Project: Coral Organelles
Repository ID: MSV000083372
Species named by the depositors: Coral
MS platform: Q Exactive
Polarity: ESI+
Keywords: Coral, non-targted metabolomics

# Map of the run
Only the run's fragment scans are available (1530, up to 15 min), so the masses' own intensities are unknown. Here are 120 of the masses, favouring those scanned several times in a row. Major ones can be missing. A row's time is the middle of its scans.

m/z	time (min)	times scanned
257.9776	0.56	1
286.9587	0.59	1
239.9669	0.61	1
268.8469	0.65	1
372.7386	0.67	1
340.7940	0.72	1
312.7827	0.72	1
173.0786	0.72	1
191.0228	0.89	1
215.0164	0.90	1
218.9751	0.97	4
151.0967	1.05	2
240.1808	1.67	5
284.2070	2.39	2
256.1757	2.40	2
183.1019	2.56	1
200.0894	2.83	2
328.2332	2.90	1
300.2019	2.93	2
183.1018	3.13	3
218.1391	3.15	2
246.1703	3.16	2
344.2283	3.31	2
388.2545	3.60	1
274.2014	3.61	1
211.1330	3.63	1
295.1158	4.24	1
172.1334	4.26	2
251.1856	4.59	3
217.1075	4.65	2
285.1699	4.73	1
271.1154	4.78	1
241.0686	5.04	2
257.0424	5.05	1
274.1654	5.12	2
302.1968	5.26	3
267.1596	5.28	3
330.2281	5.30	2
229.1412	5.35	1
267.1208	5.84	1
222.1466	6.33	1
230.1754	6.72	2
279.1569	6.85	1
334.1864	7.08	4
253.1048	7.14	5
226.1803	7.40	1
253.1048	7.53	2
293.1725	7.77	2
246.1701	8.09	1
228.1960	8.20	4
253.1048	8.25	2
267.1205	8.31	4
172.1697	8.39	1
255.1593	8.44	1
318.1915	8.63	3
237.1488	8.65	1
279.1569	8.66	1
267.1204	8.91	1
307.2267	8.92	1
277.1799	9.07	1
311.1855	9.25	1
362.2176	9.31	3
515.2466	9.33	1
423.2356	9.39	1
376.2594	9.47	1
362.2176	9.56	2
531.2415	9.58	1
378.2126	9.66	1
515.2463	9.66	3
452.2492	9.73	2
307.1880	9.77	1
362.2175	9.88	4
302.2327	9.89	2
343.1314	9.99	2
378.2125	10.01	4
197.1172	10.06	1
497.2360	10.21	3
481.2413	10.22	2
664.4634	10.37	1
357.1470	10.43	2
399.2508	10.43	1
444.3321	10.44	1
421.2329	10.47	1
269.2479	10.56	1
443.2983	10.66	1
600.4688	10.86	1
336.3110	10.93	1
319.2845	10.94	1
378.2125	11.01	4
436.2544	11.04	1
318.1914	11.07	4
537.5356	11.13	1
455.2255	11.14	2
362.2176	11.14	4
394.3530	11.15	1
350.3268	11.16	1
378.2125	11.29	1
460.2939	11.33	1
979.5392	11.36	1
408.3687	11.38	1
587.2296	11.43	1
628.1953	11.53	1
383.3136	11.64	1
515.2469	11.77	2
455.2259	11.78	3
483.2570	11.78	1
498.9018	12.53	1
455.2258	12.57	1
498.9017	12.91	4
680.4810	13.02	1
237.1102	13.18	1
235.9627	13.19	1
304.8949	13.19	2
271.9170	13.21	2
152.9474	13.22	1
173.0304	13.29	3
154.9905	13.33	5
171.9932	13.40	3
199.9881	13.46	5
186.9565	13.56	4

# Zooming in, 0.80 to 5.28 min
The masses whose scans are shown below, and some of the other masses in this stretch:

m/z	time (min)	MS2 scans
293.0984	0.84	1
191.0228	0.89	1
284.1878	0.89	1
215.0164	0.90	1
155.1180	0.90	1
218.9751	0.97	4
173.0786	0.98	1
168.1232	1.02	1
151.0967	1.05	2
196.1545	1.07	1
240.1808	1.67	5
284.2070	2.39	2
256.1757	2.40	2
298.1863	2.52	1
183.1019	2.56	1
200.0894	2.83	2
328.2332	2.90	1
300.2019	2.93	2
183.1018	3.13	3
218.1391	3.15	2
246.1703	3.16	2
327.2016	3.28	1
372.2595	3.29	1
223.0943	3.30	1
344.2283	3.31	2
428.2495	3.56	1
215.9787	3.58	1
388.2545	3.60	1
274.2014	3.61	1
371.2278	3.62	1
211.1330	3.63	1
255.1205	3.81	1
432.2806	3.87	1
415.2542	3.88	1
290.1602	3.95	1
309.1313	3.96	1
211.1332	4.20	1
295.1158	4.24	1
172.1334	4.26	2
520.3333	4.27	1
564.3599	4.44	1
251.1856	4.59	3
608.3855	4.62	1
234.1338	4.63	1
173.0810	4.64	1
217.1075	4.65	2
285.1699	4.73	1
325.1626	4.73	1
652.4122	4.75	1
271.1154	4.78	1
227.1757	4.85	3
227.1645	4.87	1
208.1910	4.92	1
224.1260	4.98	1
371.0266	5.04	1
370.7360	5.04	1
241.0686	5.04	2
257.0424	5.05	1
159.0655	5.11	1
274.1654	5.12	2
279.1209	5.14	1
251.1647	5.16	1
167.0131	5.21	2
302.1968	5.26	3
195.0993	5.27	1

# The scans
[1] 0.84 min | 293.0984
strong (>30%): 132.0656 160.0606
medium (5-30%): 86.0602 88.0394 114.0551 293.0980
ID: [M+H]+ of EDTA (C10H16N2O8); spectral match. O=C(O)CN(CCN(CC(=O)O)CC(=O)O)CC(=O)O.
Peaks: m/z 86.0602 C4H8NO+; m/z 88.0394 C3H6NO2+; m/z 114.0551 C5H8NO2+; m/z 132.0656 C5H10NO3+; m/z 160.0606 C6H10NO4+ from *CCN(CC(=O)O)CC(=O)O; m/z 293.0980 C10H17N2O8+ (precursor)

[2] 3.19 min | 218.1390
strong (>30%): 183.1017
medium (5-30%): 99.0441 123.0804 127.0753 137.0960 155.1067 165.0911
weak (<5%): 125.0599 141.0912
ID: C10H20NO4+; most likely C10H16O4 as [M+NH4]+. No structure assigned. Estimated probability 0.99.
Peaks: m/z 99.0441 C5H7O2+; m/z 125.0599 C7H9O2+; m/z 127.0753 C7H11O2+ (loss of C3H9NO2); m/z 137.0960 C9H13O+; m/z 141.0912 C8H13O2+ (loss of C2H7NO2); m/z 155.1067 C9H15O2+ (loss of CH5NO2); m/z 165.0911 C10H13O2+ (loss of 2 H2O + NH3); m/z 183.1017 C10H15O3+ (loss of H2O + NH3)
Candidates for C10H16O4 [M+NH4]+, with the chance of each: 0.18 6,9-dioxo-decanoic acid, CC(=O)CCC(=O)CCCCC(=O)O; 0.82 other

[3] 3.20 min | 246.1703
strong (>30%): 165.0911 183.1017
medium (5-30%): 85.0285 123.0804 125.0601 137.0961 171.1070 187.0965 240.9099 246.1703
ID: Ion formula C12H24NO4+; adduct and structure open. Estimated probability 1.00.
Peaks: m/z 85.0285 C4H5O2+; m/z 125.0601 C7H9O2+; m/z 137.0961 C9H13O+; m/z 165.0911 C10H13O2+; m/z 183.1017 C10H15O3+; m/z 187.0965 C9H15O4+ (loss of C3H9N); m/z 246.1703 C12H24NO4+ (precursor)

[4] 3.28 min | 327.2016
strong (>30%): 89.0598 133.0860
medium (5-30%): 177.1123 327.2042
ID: [M+H]+ of C14H30O8: heptaethylene glycol, OCCOCCOCCOCCOCCOCCOCCO. Estimated probability 0.98. Class: Organooxygen compounds.
Peaks: m/z 89.0598 C4H9O2+ from *CCOCCO; m/z 133.0860 C6H13O3+ from *CCOCCOCCO; m/z 177.1123 C8H17O4+ from *CCOCCOCCOCCO; m/z 327.2042 C14H31O8+ (precursor)
Candidates for C14H30O8 [M+H]+, with the chance of each: 0.98 heptaethylene glycol, OCCOCCOCCOCCOCCOCCOCCO; 0.02 other

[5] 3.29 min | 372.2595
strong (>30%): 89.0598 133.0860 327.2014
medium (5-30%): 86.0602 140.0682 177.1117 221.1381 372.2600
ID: C16H38NO8+; most likely C16H34O8 as [M+NH4]+. No structure assigned. Estimated probability 0.94. Class: Organooxygen compounds.
Peaks: m/z 89.0598 C4H9O2+; m/z 133.0860 C6H13O3+; m/z 177.1117 C8H17O4+; m/z 327.2014 C14H31O8+ (loss of C2H7N); m/z 372.2600 C16H38NO8+ (precursor)
Candidates for C16H34O8 [M+NH4]+, with the chance of each: 0.20 CCOCCOCCOCCOCCOCCOCCOCCO; 0.80 other

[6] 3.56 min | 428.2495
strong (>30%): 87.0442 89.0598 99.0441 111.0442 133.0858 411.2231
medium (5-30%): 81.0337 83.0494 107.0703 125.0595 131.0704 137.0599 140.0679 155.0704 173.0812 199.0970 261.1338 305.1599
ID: C18H38NO10+; most likely C18H34O10 as [M+NH4]+. No structure assigned. Estimated probability 0.98.
Peaks: m/z 81.0337 C5H5O+; m/z 83.0494 C5H7O+; m/z 87.0442 C4H7O2+; m/z 89.0598 C4H9O2+; m/z 99.0441 C5H7O2+; m/z 107.0703 C4H11O3+; m/z 111.0442 C6H7O2+; m/z 125.0595 C7H9O2+; m/z 131.0704 C6H11O3+; m/z 133.0858 C6H13O3+; m/z 137.0599 C8H9O2+; m/z 155.0704 C8H11O3+; m/z 173.0812 C8H13O4+; m/z 199.0970 C10H15O4+; m/z 411.2231 C18H35O10+ (loss of NH3)

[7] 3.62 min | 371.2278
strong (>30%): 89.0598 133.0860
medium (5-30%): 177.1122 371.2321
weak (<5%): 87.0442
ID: [M+H]+ of C16H34O9: Octaethylene glycol, OCCOCCOCCOCCOCCOCCOCCOCCO. Estimated probability 0.92. Class: Organooxygen compounds.
Peaks: m/z 87.0442 C4H7O2+; m/z 89.0598 C4H9O2+ from *CCOCCO; m/z 133.0860 C6H13O3+ from *CCOCCOCCO; m/z 177.1122 C8H17O4+ from *CCOCCOCCOCCO; m/z 371.2321 C16H35O9+ (precursor)
Candidates for C16H34O9 [M+H]+, with the chance of each: 0.92 Octaethylene glycol, OCCOCCOCCOCCOCCOCCOCCOCCO; 0.08 other

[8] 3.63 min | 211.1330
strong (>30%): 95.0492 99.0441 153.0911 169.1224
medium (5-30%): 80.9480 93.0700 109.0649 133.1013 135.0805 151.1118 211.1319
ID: Ion formula C12H19O3+; adduct and structure open. Estimated probability 1.00.
Peaks: m/z 93.0700 C7H9+; m/z 95.0492 C6H7O+; m/z 99.0441 C5H7O2+; m/z 109.0649 C7H9O+; m/z 133.1013 C10H13+ (loss of C2H6O3); m/z 135.0805 C9H11O+ (loss of C3H8O2); m/z 151.1118 C10H15O+ (loss of C2H4O2); m/z 153.0911 C9H13O2+ (loss of C3H6O); m/z 169.1224 C10H17O2+ (loss of C2H2O); m/z 211.1319 C12H19O3+ (precursor)

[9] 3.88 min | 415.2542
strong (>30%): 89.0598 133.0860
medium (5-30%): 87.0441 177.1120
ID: [M+H]+ of C18H38O10: Nonaethylene glycol, OCCOCCOCCOCCOCCOCCOCCOCCOCCO. Estimated probability 0.91.
Peaks: m/z 87.0441 C4H7O2+; m/z 89.0598 C4H9O2+ from *CCOCCO; m/z 133.0860 C6H13O3+ from *CCOCCOCCO; m/z 177.1120 C8H17O4+ from *CCOCCOCCOCCO
Candidates for C18H38O10 [M+H]+, with the chance of each: 0.91 Nonaethylene glycol, OCCOCCOCCOCCOCCOCCOCCOCCOCCO; 0.09 other

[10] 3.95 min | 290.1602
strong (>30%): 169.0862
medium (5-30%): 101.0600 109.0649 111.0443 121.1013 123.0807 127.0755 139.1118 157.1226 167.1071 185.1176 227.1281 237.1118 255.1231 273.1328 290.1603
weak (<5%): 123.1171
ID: Ion formula C13H24NO6+; adduct and structure open. Estimated probability 0.99.
Peaks: m/z 101.0600 C5H9O2+; m/z 109.0649 C7H9O+; m/z 111.0443 C6H7O2+; m/z 121.1013 C9H13+; m/z 123.1171 C9H15+; m/z 127.0755 C7H11O2+; m/z 139.1118 C9H15O+; m/z 157.1226 C9H17O2+; m/z 167.1071 C10H15O2+; m/z 169.0862 C9H13O3+; m/z 185.1176 C10H17O3+; m/z 227.1281 C12H19O4+ (loss of CH5NO2); m/z 237.1118 C13H17O4+ (loss of 2 H2O + NH3); m/z 255.1231 C13H19O5+ (loss of H2O + NH3); m/z 273.1328 C13H21O6+ (loss of NH3); m/z 290.1603 C13H24NO6+ (precursor)

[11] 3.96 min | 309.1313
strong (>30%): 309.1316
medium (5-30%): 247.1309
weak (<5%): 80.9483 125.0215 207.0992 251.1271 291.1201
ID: C14H22NaO6+; most likely C14H22O6 as [M+Na]+. No structure assigned. Estimated probability 0.98.
Peaks: m/z 125.0215 C4H6NaO3+; m/z 207.0992 C10H16NaO3+; m/z 247.1309 C13H20NaO3+ (loss of CH2O3); m/z 251.1271 C14H19O4+; m/z 291.1201 C14H20NaO5+ (loss of H2O); m/z 309.1316 C14H22NaO6+ (precursor)

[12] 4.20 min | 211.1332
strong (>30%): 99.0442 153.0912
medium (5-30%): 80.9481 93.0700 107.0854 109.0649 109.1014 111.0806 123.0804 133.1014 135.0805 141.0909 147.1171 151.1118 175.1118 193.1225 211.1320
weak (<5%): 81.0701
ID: Ion formula C12H19O3+; adduct and structure open. Estimated probability 1.00.
Peaks: m/z 81.0701 C6H9+; m/z 93.0700 C7H9+; m/z 99.0442 C5H7O2+; m/z 107.0854 C8H11+; m/z 109.0649 C7H9O+; m/z 109.1014 C8H13+; m/z 111.0806 C7H11O+; m/z 133.1014 C10H13+ (loss of C2H6O3); m/z 135.0805 C9H11O+ (loss of C3H8O2); m/z 141.0909 C8H13O2+ (loss of C4H6O); m/z 147.1171 C11H15+ (loss of CH2O2 + H2O); m/z 151.1118 C10H15O+ (loss of C2H4O2); m/z 153.0912 C9H13O2+ (loss of C3H6O); m/z 175.1118 C12H15O+ (loss of 2 H2O); m/z 193.1225 C12H17O2+ (loss of H2O); m/z 211.1320 C12H19O3+ (precursor)

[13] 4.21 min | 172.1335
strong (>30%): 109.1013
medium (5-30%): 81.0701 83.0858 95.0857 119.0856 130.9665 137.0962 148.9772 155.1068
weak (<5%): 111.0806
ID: C9H18NO2+; most likely C9H14O2 as [M+NH4]+. No structure assigned. Estimated probability 0.82.
Peaks: m/z 81.0701 C6H9+ (loss of C3H9NO2); m/z 83.0858 C6H11+ (loss of C3H7NO2); m/z 95.0857 C7H11+ (loss of C2H7NO2); m/z 109.1013 C8H13+ (loss of CH5NO2); m/z 111.0806 C7H11O+ (loss of C2H7NO); m/z 119.0856 C9H11+ (loss of 2 H2O + NH3); m/z 137.0962 C9H13O+ (loss of H2O + NH3); m/z 155.1068 C9H15O2+ (loss of NH3)

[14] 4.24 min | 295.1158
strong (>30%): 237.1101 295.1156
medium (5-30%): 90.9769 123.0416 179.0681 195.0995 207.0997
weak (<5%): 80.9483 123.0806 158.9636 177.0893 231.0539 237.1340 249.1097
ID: Ion formula C13H20NaO6+; adduct and structure open. Estimated probability 0.96.
Peaks: m/z 177.0893 C9H14NaO2+; m/z 179.0681 C8H12NaO3+; m/z 195.0995 C9H16NaO3+; m/z 207.0997 C10H16NaO3+ (loss of C3H4O3); m/z 237.1101 C11H18NaO4+ (loss of C2H2O2); m/z 249.1097 C12H18NaO4+ (loss of CH2O2); m/z 295.1156 C13H20NaO6+ (precursor)

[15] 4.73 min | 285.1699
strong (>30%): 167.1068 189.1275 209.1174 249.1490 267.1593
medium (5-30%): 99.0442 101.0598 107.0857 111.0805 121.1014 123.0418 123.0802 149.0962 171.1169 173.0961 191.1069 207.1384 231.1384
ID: Ion formula C15H25O5+; adduct and structure open. Estimated probability 1.00.
Peaks: m/z 99.0442 C5H7O2+; m/z 101.0598 C5H9O2+; m/z 107.0857 C8H11+; m/z 111.0805 C7H11O+; m/z 121.1014 C9H13+; m/z 149.0962 C10H13O+; m/z 167.1068 C10H15O2+; m/z 171.1169 C13H15+; m/z 173.0961 C12H13O+; m/z 189.1275 C13H17O+; m/z 191.1069 C12H15O2+; m/z 207.1384 C13H19O2+ (loss of C2H6O3); m/z 209.1174 C12H17O3+ (loss of C3H8O2); m/z 231.1384 C15H19O2+ (loss of 3 H2O); m/z 249.1490 C15H21O3+ (loss of 2 H2O); m/z 267.1593 C15H23O4+ (loss of H2O)

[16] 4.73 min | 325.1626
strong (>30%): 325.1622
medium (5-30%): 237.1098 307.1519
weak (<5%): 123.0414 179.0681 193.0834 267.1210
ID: C15H26NaO6+; most likely C15H26O6 as [M+Na]+. No structure assigned. Estimated probability 0.74.
Peaks: m/z 179.0681 C8H12NaO3+; m/z 193.0834 C9H14NaO3+; m/z 237.1098 C11H18NaO4+ (loss of C4H8O2); m/z 267.1210 C12H20NaO5+ (loss of C3H6O); m/z 307.1519 C15H24NaO5+ (loss of H2O); m/z 325.1622 C15H26NaO6+ (precursor)
Candidates for C15H26O6 [M+Na]+, with the chance of each: 0.37 Tributyrin (C4:0), CCCC(=O)OCC(COC(=O)CCC)OC(=O)CCC; 0.63 other

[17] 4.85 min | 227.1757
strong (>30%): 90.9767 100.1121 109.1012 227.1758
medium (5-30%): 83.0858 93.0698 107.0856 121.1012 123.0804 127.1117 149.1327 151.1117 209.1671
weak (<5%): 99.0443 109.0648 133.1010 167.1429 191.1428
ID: Ion formula probably C12H23N2O2+. Estimated probability 0.67.
Peaks: m/z 83.0858 C6H11+; m/z 93.0698 C7H9+; m/z 99.0443 C5H7O2+; m/z 100.1121 C6H14N+; m/z 107.0856 C8H11+; m/z 109.0648 C7H9O+; m/z 109.1012 C8H13+; m/z 121.1012 C9H13+; m/z 127.1117 C8H15O+; m/z 133.1010 C10H13+; m/z 149.1327 C11H17+ (loss of CH6N2O2); m/z 151.1117 C10H15O+ (loss of C2H8N2O); m/z 167.1429 C11H19O+ (loss of CH4N2O); m/z 227.1758 C12H23N2O2+ (precursor)
Candidates for C12H22N2O2 [M+H]+, with the chance of each: 0.14 1,8-diazacyclotetradecane-2,7-dione, O=C1CCCCC(=O)NCCCCCCN1; 0.86 other

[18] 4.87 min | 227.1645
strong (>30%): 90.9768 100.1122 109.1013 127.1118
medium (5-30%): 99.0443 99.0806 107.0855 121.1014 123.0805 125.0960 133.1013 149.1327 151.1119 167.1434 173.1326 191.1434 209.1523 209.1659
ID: C13H23O3+; most likely C13H22O3 as [M+H]+. No structure assigned. Estimated probability 0.88.
Peaks: m/z 99.0443 C5H7O2+; m/z 99.0806 C6H11O+; m/z 107.0855 C8H11+; m/z 109.1013 C8H13+; m/z 121.1014 C9H13+; m/z 125.0960 C8H13O+; m/z 127.1118 C8H15O+; m/z 133.1013 C10H13+; m/z 149.1327 C11H17+ (loss of C2H6O3); m/z 151.1119 C10H15O+ (loss of C3H8O2); m/z 167.1434 C11H19O+ (loss of C2H4O2); m/z 173.1326 C13H17+ (loss of 3 H2O); m/z 191.1434 C13H19O+ (loss of 2 H2O)

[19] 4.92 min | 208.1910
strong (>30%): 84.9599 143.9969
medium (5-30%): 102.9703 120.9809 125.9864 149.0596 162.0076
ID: Ion formula probably C10H26NO3+. This spectrum alone may not be enough to confirm it. Much of the strong signal is not assigned to this ion.

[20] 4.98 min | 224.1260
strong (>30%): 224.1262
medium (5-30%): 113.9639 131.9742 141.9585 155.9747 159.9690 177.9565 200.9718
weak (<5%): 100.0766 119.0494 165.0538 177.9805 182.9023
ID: Reads as inorganic or metal-containing ion. Estimated probability 0.80.

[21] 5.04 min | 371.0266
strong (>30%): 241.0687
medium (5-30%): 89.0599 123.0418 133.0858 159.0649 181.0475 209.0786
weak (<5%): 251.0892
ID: By mass alone: 133.0858 C6H13O3+, 89.0599 C4H9O2+. Commonly read as 89.0599 (polyethylene glycol unit), though other structures fit.

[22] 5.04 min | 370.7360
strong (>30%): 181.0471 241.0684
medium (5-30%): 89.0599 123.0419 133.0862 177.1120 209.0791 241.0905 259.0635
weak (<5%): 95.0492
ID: By mass alone: 133.0862 C6H13O3+, 89.0599 C4H9O2+. Commonly read as 89.0599 (polyethylene glycol unit), though other structures fit.

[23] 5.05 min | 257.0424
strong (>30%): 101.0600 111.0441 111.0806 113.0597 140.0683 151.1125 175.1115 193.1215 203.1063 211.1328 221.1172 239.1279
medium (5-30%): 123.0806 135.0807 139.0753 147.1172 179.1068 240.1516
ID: By mass alone: 113.0597 C6H9O2+, 111.0441 C6H7O2+, 101.0600 C5H9O2+.

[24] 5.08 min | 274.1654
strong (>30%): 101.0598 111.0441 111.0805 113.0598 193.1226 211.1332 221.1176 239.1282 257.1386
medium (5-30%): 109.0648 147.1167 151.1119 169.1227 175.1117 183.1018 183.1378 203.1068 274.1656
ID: Ion formula C13H24NO5+; adduct and structure open. Estimated probability 1.00.
Peaks: m/z 101.0598 C5H9O2+; m/z 109.0648 C7H9O+; m/z 111.0441 C6H7O2+; m/z 111.0805 C7H11O+; m/z 113.0598 C6H9O2+; m/z 147.1167 C11H15+; m/z 151.1119 C10H15O+; m/z 169.1227 C10H17O2+; m/z 175.1117 C12H15O+; m/z 183.1018 C10H15O3+ (loss of C3H9NO2); m/z 183.1378 C11H19O2+ (loss of C2H5NO3); m/z 193.1226 C12H17O2+; m/z 203.1068 C13H15O2+; m/z 211.1332 C12H19O3+ (loss of CH5NO2); m/z 221.1176 C13H17O3+ (loss of 2 H2O + NH3); m/z 239.1282 C13H19O4+ (loss of H2O + NH3); m/z 257.1386 C13H21O5+ (loss of NH3); m/z 274.1656 C13H24NO5+ (precursor)

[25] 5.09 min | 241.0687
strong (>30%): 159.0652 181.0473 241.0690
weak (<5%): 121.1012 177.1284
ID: [M+Na]+ of C9H14O6, probably triacetin, CC(=O)OCC(COC(C)=O)OC(C)=O. Estimated probability 0.89.
Peaks: m/z 159.0652 C7H11O4+ (loss of C2H3NaO2); m/z 181.0473 C7H10NaO4+ (loss of C2H4O2); m/z 241.0690 C9H14NaO6+ (precursor)
Candidates for C9H14O6 [M+Na]+, with the chance of each: 0.89 triacetin, CC(=O)OCC(COC(C)=O)OC(C)=O; 0.11 other

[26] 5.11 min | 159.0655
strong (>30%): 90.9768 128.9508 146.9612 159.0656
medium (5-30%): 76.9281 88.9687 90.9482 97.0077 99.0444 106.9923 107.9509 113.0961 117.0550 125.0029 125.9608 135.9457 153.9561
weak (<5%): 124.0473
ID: Ion formula probably C7H11O4+. A better scan would help confirm this. Much of the strong signal is not assigned to this ion.

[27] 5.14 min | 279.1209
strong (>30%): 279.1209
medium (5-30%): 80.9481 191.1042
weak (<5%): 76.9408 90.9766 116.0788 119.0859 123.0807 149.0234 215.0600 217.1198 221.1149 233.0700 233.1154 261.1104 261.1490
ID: C13H20NaO5+; most likely C13H20O5 as [M+Na]+. No structure assigned. This ion alone may not settle the call. Estimated probability 0.91.
Peaks: m/z 119.0859 C9H11+; m/z 149.0234 C8H5O3+; m/z 191.1042 C10H16NaO2+ (loss of C3H4O3); m/z 217.1198 C12H18NaO2+ (loss of CH2O3); m/z 221.1149 C11H18NaO3+ (loss of C2H2O2); m/z 233.1154 C12H18NaO3+ (loss of CH2O2); m/z 261.1104 C13H18NaO4+ (loss of H2O); m/z 279.1209 C13H20NaO5+ (precursor)

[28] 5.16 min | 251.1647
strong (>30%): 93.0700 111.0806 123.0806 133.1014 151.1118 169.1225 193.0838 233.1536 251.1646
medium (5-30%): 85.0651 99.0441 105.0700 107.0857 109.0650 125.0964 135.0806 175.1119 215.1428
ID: Ion formula C15H23O3+; adduct and structure open. Estimated probability 1.00.
Peaks: m/z 85.0651 C5H9O+; m/z 93.0700 C7H9+; m/z 99.0441 C5H7O2+; m/z 105.0700 C8H9+; m/z 107.0857 C8H11+; m/z 109.0650 C7H9O+; m/z 111.0806 C7H11O+; m/z 125.0964 C8H13O+; m/z 133.1014 C10H13+; m/z 135.0806 C9H11O+; m/z 151.1118 C10H15O+; m/z 169.1225 C10H17O2+ (loss of C5H6O); m/z 175.1119 C12H15O+ (loss of C3H8O2); m/z 215.1428 C15H19O+ (loss of 2 H2O); m/z 233.1536 C15H21O2+ (loss of H2O); m/z 251.1646 C15H23O3+ (precursor)

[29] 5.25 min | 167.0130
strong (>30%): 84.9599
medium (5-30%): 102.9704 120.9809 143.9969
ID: Reads as inorganic or metal-containing ion. Estimated probability 0.80.

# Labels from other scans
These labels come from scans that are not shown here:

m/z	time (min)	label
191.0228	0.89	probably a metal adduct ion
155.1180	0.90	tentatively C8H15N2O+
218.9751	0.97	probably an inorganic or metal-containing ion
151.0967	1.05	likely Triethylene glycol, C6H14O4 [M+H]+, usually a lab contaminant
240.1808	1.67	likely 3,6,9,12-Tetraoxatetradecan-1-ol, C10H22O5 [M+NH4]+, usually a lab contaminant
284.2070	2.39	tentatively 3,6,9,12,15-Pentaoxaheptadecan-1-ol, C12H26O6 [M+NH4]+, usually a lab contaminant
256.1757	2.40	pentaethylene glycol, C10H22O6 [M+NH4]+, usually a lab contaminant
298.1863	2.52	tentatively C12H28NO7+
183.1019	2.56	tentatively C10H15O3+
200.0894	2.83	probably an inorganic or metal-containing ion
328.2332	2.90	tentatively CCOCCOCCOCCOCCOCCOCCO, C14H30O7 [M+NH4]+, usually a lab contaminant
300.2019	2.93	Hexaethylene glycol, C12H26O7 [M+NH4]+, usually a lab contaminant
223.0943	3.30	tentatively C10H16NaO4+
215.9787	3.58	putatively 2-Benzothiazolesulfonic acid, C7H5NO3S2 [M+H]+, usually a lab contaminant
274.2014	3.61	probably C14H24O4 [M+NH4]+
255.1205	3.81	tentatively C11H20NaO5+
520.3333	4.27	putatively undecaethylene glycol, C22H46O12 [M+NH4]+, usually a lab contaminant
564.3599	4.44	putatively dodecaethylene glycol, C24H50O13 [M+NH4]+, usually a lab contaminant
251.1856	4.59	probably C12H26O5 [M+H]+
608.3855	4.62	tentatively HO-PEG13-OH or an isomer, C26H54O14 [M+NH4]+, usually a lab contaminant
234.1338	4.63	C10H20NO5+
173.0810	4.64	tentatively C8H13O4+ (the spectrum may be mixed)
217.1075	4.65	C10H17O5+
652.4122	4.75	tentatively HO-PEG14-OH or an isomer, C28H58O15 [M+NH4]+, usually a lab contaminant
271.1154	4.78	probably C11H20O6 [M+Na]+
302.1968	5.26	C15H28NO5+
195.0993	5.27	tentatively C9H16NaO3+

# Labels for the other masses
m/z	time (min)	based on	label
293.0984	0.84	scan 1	putatively EDTA, C10H16N2O8 [M+H]+, usually a lab contaminant
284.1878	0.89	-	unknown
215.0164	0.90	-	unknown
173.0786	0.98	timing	probably [M+Na]+ of the molecule that gives 151.0967 (likely Triethylene glycol), usually a lab contaminant
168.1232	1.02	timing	probably [M+NH4]+ of the molecule that gives 151.0967 (likely Triethylene glycol), usually a lab contaminant
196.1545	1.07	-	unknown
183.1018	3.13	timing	probably [M+H-H2O]+ of the molecule that gives 218.1391 (C10H16O4)
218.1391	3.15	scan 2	probably C10H16O4 [M+NH4]+
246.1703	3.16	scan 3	C12H24NO4+
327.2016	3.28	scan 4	heptaethylene glycol, C14H30O8 [M+H]+, usually a lab contaminant
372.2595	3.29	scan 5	probably C16H34O8 [M+NH4]+
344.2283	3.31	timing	probably [M+NH4]+ of the molecule that gives 327.2016 (heptaethylene glycol), usually a lab contaminant
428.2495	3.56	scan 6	probably C18H34O10 [M+NH4]+
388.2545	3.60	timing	probably [M+NH4]+ of the molecule that gives 371.2278 (Octaethylene glycol), usually a lab contaminant
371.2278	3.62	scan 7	Octaethylene glycol, C16H34O9 [M+H]+, usually a lab contaminant
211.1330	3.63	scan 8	C12H19O3+
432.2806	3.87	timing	probably [M+NH4]+ of the molecule that gives 415.2542 (Nonaethylene glycol), usually a lab contaminant
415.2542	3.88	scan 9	Nonaethylene glycol, C18H38O10 [M+H]+, usually a lab contaminant
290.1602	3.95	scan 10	C13H24NO6+
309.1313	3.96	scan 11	probably C14H22O6 [M+Na]+
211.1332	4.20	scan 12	C12H19O3+
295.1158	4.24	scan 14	C13H20NaO6+
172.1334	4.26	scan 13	probably C9H14O2 [M+NH4]+
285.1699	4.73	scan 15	C15H25O5+
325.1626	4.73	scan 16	probably C15H26O6 [M+Na]+
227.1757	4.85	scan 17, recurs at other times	tentatively C12H23N2O2+ (perhaps background, or a peak's tail)
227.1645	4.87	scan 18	probably C13H22O3 [M+H]+
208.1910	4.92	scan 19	tentatively C10H26NO3+ (the spectrum may be mixed)
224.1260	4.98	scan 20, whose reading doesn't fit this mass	unknown
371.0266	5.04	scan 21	unknown
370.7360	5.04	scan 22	unknown
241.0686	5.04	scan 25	likely triacetin, C9H14O6 [M+Na]+
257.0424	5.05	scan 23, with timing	probably [M+K]+ of the molecule that gives 241.0686 (likely triacetin)
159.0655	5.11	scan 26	tentatively C7H11O4+ (the spectrum may be mixed)
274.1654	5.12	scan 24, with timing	probably [M+NH4]+ of the molecule that gives 279.1209 (C13H20O5)
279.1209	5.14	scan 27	probably C13H20O5 [M+Na]+
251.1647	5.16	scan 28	C15H23O3+
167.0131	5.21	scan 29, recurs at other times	probably an inorganic or metal-containing ion (perhaps background, or a peak's tail)

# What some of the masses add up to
- At 1.05 min, 3 masses probably come from one molecule, likely Triethylene glycol (C6H14O4), usually a lab contaminant: 151.0967 [M+H]+, 173.0786 [M+Na]+ and 168.1232 [M+NH4]+.
- At 3.15 min, 2 masses probably come from one molecule, C10H16O4: 218.1391 [M+NH4]+ and 183.1018 [M+H-H2O]+.
- At 3.28 min, 2 masses probably come from one molecule, heptaethylene glycol (C14H30O8), usually a lab contaminant: 327.2016 [M+H]+ and 344.2283 [M+NH4]+.
- At 3.62 min, 2 masses probably come from one molecule, Octaethylene glycol (C16H34O9), usually a lab contaminant: 371.2278 [M+H]+ and 388.2545 [M+NH4]+.
- At 3.88 min, 2 masses probably come from one molecule, Nonaethylene glycol (C18H38O10), usually a lab contaminant: 415.2542 [M+H]+ and 432.2806 [M+NH4]+.
- At 5.04 min, 2 masses probably come from one molecule, likely triacetin (C9H14O6): 241.0686 [M+Na]+ and 257.0424 [M+K]+.
- At 5.14 min, 2 masses probably come from one molecule, C13H20O5: 279.1209 [M+Na]+ and 274.1654 [M+NH4]+.